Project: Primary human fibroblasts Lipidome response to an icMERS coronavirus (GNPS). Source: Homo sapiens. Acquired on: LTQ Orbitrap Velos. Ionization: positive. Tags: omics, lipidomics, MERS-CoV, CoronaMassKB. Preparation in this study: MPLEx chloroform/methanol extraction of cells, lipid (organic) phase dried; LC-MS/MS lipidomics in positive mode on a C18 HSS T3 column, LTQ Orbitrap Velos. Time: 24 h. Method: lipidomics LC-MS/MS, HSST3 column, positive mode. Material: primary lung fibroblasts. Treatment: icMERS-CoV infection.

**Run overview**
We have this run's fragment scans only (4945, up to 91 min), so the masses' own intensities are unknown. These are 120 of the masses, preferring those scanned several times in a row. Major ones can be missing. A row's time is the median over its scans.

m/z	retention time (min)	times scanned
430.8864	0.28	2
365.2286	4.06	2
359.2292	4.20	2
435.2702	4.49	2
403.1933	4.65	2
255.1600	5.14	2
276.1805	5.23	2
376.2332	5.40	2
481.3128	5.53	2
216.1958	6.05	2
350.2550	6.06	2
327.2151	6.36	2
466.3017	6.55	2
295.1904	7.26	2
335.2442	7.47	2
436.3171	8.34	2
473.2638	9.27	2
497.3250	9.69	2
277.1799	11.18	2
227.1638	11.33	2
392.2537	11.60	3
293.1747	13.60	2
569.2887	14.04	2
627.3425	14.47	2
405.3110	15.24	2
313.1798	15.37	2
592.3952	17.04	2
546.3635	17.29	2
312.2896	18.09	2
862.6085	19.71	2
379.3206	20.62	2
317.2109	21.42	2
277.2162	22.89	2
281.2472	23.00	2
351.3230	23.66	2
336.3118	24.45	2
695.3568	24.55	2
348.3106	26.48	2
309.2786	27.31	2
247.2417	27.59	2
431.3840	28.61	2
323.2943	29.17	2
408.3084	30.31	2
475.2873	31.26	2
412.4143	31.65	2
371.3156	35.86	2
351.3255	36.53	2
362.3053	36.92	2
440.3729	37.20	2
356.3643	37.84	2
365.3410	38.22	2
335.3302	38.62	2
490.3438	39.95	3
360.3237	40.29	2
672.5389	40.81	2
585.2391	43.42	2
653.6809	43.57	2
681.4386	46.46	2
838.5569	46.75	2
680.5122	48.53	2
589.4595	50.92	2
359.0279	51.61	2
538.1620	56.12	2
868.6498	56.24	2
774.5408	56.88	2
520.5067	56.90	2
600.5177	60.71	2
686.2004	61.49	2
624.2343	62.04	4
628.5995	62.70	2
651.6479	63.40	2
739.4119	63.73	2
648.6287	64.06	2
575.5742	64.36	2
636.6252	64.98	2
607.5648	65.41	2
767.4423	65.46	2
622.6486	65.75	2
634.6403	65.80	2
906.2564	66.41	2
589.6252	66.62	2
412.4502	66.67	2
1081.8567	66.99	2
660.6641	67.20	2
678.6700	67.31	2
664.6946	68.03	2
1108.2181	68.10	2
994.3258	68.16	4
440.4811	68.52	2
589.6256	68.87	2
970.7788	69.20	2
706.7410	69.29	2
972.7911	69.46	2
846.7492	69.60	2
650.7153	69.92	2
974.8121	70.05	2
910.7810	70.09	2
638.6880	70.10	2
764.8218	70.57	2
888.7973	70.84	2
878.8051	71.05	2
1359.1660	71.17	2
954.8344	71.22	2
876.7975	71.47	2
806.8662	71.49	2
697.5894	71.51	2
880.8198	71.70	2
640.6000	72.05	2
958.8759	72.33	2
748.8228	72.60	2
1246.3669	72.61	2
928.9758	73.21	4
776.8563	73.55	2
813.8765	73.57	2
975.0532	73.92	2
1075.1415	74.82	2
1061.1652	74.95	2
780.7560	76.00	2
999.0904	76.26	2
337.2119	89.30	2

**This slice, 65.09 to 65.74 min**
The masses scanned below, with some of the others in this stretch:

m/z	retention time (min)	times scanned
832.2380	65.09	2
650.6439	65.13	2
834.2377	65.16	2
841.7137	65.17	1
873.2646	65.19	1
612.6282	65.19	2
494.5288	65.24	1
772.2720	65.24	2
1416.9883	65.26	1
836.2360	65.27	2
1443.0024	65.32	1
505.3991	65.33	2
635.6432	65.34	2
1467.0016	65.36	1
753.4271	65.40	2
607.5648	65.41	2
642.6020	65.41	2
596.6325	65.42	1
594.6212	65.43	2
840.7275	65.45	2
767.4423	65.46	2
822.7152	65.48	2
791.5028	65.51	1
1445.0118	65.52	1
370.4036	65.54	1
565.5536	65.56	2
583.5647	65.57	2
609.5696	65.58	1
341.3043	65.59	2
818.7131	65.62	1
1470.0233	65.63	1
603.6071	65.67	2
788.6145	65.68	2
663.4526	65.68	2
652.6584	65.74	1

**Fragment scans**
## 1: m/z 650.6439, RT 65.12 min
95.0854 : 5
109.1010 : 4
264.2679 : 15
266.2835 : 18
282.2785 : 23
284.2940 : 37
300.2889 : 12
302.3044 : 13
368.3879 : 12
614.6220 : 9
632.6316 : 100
Ion C42H84NO3+, likely [M+H]+ of C42H83NO3; structure open.
Peaks: 95.0854: C7H11+; 109.1010: C8H13+; 264.2679: C18H34N+; 266.2835: C18H36N+; 282.2785: C18H36NO+; 284.2940: C18H38NO+; 300.2889: C18H38NO2+; 302.3044: C18H40NO2+; 368.3879: C24H50NO+; 614.6220: C42H80NO+; 632.6316: C42H82NO2+

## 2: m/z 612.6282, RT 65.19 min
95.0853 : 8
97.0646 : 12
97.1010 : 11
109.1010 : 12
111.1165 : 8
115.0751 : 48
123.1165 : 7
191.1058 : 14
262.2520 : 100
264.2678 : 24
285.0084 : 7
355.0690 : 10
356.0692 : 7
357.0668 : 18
Ranked ion formulas (unconfirmed): C39H82NO3+, score 0.82. Under C39H82NO3+: fragments: 264.2678 C18H34N+, 262.2520 C18H32N+, 123.1165 C9H15+, 115.0751 C6H11O2+, 111.1165 C8H15+, 109.1010 C8H13+, 97.1010 C7H13+, 97.0646 C6H9O+, 95.0853 C7H11+.

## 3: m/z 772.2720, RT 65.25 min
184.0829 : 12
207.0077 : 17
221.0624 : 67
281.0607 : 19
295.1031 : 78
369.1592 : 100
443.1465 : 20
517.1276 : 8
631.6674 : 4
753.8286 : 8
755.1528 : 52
Reads as siloxane background ion. A better scan would help confirm this.

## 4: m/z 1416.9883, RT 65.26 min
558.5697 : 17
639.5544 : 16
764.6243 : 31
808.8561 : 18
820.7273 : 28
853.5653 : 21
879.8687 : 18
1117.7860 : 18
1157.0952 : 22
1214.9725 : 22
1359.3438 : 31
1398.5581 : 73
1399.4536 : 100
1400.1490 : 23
Tentative composition C77H144NO17P2+. A better scan would help confirm this. Some main peaks are unassigned, so the spectrum may be mixed.

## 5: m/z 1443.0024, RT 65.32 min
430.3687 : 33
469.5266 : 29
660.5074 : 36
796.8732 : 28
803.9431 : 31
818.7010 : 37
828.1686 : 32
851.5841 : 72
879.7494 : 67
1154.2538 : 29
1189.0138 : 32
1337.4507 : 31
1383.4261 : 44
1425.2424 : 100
Tentative composition C79H146NO17P2+. A better scan would help confirm this. Some main peaks are unassigned, so the spectrum may be mixed.

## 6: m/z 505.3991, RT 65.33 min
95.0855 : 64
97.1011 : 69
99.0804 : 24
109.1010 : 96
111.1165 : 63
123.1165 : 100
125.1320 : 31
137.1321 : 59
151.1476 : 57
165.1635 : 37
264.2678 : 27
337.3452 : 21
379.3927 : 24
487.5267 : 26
Ranked ion formulas (unconfirmed): C30H53N2O4+, score 0.20. Small ions: 165.1635 C12H21+, 151.1476 C11H19+, 137.1321 C10H17+, 125.1320 C9H17+, 123.1165 C9H15+, 111.1165 C8H15+, 109.1010 C8H13+, 97.1011 C7H13+, 95.0855 C7H11+.

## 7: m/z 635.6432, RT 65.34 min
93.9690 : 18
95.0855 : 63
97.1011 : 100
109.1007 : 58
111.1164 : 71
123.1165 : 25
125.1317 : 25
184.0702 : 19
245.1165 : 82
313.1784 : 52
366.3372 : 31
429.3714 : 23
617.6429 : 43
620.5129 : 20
Small ions: 125.1317 C9H17+, 123.1165 C9H15+, 111.1164 C8H15+, 109.1007 C8H13+, 97.1011 C7H13+, 95.0855 C7H11+.

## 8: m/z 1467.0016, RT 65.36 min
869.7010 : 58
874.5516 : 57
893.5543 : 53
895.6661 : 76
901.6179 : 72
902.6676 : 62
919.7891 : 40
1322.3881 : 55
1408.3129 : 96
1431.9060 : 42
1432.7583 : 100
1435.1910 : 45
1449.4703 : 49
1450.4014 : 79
Tentative composition C81H146NO17P2+. Some main peaks are unassigned, so the spectrum may be mixed.

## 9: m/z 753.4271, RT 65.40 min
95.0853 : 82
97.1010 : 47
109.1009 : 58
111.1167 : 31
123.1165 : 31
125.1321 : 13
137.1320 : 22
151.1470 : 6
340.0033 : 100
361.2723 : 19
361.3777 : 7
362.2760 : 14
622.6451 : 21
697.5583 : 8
Small ions: 137.1320 C10H17+, 125.1321 C9H17+, 123.1165 C9H15+, 111.1167 C8H15+, 109.1009 C8H13+, 97.1010 C7H13+, 95.0853 C7H11+.

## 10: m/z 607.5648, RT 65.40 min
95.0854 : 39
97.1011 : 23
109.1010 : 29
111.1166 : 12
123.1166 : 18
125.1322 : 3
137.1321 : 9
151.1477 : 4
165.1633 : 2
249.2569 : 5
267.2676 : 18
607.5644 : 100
Ion formula C39H75O4+; adduct and structure open.
Peaks: 95.0854: C7H11+; 97.1011: C7H13+; 109.1010: C8H13+; 111.1166: C8H15+; 123.1166: C9H15+; 125.1322: C9H17+; 137.1321: C10H17+; 151.1477: C11H19+; 165.1633: C12H21+; 249.2569: C18H33+; 267.2676: C18H35O+; 607.5644: precursor

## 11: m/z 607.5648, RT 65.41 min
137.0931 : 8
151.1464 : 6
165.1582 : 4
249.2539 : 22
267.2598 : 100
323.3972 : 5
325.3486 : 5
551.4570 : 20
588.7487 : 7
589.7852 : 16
Tentative composition C39H75O4+. A better scan would help confirm this.

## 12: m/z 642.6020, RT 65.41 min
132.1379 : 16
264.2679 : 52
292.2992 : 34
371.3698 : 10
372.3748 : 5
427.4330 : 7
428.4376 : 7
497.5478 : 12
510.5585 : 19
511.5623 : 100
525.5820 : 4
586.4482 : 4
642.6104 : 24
Tentative composition C39H80NO5+.
Peaks: 132.1379: C7H18NO+; 264.2679: C18H34N+; 292.2992: C20H38N+; 510.5585: C34H72NO+

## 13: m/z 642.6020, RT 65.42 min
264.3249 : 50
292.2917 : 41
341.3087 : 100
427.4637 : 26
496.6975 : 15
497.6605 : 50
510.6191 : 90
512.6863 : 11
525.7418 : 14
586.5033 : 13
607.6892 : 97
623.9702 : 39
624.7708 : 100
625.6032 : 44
Tentative composition C39H80NO5+.

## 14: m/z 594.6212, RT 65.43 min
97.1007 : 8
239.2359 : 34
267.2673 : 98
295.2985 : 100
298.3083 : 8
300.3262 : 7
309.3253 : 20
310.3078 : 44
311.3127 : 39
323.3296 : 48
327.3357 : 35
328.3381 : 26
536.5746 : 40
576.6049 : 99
Ranked ion formulas (unconfirmed): C39H80NO2+, score 0.28. Small ions: 97.1007 C7H13+.

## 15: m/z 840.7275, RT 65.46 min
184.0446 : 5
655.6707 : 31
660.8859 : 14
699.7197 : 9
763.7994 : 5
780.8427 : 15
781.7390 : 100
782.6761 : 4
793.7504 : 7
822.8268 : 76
Tentative composition C50H98NO8+. Some main peaks are unassigned, so the spectrum may be mixed.

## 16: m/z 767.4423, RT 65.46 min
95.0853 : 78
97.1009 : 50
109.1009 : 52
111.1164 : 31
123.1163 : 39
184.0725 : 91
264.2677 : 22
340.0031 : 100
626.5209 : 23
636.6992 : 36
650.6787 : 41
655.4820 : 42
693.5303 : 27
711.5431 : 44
Small ions: 111.1164 C8H15+, 109.1009 C8H13+, 97.1009 C7H13+, 95.0853 C7H11+.

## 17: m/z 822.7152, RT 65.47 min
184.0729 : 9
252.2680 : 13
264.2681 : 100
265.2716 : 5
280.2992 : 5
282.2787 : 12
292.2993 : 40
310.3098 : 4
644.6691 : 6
Tentatively the lipid HexCer 44:1;O2 (C50H97NO8, [M+H-H2O]+).
Peaks: 252.2680: C17H34N+; 264.2681: C18H34N+; 280.2992: C19H38N+; 282.2787: C18H36NO+; 292.2993: C20H38N+; 310.3098: C20H40NO+; 644.6691: C44H86NO+

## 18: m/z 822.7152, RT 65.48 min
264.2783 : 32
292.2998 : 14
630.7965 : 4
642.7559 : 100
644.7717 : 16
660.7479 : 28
Tentative composition C50H96NO7+. Some main peaks are unassigned, so the spectrum may be mixed.

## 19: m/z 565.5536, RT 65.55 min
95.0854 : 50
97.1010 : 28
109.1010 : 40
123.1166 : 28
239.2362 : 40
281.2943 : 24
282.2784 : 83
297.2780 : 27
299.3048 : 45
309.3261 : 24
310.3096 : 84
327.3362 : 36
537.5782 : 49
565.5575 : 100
Small ions: 123.1166 C9H15+, 109.1010 C8H13+, 97.1010 C7H13+, 95.0854 C7H11+.

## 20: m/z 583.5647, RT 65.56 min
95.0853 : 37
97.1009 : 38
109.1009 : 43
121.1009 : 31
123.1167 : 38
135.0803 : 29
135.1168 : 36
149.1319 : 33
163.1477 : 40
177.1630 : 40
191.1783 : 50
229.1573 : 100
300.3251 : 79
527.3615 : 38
Small ions: 163.1477 C12H19+, 149.1319 C11H17+, 135.1168 C10H15+, 123.1167 C9H15+, 121.1009 C9H13+, 109.1009 C8H13+, 97.1009 C7H13+, 95.0853 C7H11+.

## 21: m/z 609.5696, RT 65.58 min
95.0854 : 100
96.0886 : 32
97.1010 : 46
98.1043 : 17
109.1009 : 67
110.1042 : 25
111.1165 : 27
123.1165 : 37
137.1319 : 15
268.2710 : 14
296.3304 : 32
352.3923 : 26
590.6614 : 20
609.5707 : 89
Small ions: 137.1319 C10H17+, 123.1165 C9H15+, 111.1165 C8H15+, 109.1009 C8H13+, 97.1010 C7H13+, 95.0854 C7H11+.

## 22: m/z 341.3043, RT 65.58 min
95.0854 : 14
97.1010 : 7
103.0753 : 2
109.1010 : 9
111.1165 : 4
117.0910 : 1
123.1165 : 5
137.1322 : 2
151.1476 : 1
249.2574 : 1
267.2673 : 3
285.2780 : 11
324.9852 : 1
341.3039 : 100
Likely the lipid MG 18:0 (C21H42O4, [M+H-H2O]+).
Peaks: 95.0854: C7H11+; 97.1010: C7H13+; 103.0753: C5H11O2+; 109.1010: C8H13+; 111.1165: C8H15+; 117.0910: C6H13O2+; 123.1165: C9H15+; 137.1322: C10H17+; 151.1476: C11H19+; 249.2574: C18H33+; 267.2673: C18H35O+; 285.2780: C18H37O2+; 341.3039: precursor

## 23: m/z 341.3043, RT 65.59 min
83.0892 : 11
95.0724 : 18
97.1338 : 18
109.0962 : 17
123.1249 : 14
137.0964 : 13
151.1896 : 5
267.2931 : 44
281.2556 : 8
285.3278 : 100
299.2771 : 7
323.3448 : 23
Ion formula C21H41O3+; adduct and structure open. A better scan would help confirm this.

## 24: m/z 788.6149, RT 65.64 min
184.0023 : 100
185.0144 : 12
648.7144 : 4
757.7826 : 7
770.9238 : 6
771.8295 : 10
Tentative composition C44H87NO8P+.

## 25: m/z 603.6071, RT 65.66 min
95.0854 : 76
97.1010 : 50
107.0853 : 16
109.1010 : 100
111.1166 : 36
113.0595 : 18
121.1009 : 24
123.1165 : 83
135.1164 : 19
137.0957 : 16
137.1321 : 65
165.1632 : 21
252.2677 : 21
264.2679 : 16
Ranked ion formulas (unconfirmed): C41H79O2+, score 0.46. Small ions: 165.1632 C12H21+, 137.1321 C10H17+, 135.1164 C10H15+, 123.1165 C9H15+, 121.1009 C9H13+, 111.1166 C8H15+, 109.1010 C8H13+, 107.0853 C8H11+, 97.1010 C7H13+, 95.0854 C7H11+.

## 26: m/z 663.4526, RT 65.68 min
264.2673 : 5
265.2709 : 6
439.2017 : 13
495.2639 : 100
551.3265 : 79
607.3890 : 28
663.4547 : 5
[M+H]+ of C42H63O4P; probably Tris(2,4-di-tert-butylphenyl)phosphate, CC(C)(C)c1ccc(OP(=O)(Oc2ccc(C(C)(C)C)cc2C(C)(C)C)Oc2ccc(C(C)(C)C)cc2C(C)(C)C)c(C(C)(C)C)c1 or a near isomer.
Peaks: 439.2017: C26H32O4P+; 495.2639: C30H40O4P+; 551.3265: C34H48O4P+; 607.3890: C38H56O4P+; 663.4547: precursor
Ranked candidates for C42H63O4P [M+H]+: 39% Tris(2,4-di-tert-butylphenyl)phosphate, CC(C)(C)c1ccc(OP(=O)(Oc2ccc(C(C)(C)C)cc2C(C)(C)C)Oc2ccc(C(C)(C)C)cc2C(C)(C)C)c(C(C)(C)C)c1; 4% tris(3,5-ditert-butylphenyl) phosphate, CC(C)(C)c1cc(OP(=O)(Oc2cc(C(C)(C)C)cc(C(C)(C)C)c2)Oc2cc(C(C)(C)C)cc(C(C)(C)C)c2)cc(C(C)(C)C)c1; 57% something else

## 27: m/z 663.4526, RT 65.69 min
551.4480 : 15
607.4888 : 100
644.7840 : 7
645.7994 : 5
Ion formula C42H64O4P+; adduct and structure open. A better scan would help confirm this. Some main peaks are unassigned, so the spectrum may be mixed.

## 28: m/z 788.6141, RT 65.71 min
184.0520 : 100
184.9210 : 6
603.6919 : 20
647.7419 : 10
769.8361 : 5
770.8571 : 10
Tentative composition C44H87NO8P+.

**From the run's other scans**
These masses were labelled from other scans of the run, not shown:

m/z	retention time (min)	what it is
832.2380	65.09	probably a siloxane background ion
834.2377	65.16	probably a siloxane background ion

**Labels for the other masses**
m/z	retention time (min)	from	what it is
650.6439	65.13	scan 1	probably C42H83NO3 [M+H]+
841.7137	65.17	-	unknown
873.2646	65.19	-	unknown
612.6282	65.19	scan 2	unknown
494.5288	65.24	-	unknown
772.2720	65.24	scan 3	probably a siloxane background ion
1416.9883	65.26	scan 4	tentatively C77H144NO17P2+ (the spectrum may be mixed)
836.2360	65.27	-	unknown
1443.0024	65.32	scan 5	tentatively C79H146NO17P2+ (the spectrum may be mixed)
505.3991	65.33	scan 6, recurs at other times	unknown (perhaps background, or a peak's tail)
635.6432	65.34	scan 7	unknown
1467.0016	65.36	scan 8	tentatively C81H146NO17P2+ (the spectrum may be mixed)
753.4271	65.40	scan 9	unknown
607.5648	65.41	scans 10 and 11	C39H75O4+
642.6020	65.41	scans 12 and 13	tentatively C39H80NO5+
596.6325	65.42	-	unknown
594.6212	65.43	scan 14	unknown
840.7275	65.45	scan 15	tentatively C50H98NO8+ (the spectrum may be mixed)
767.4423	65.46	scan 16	unknown
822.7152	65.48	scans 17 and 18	tentatively HexCer 44:1;O2, C50H97NO8 [M+H-H2O]+
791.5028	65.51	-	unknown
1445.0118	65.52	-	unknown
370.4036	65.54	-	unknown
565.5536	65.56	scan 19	unknown
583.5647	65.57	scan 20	unknown
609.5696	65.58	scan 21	unknown
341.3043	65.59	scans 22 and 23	likely MG 18:0, C21H42O4 [M+H-H2O]+
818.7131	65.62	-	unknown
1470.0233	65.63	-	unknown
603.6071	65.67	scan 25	unknown
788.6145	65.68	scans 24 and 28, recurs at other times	tentatively C44H87NO8P+ (perhaps background, or a peak's tail)
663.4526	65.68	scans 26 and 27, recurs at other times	likely Tris(2,4-di-tert-butylphenyl)phosphate or an isomer, C42H63O4P [M+H]+, usually a lab contaminant (perhaps background, or a peak's tail)
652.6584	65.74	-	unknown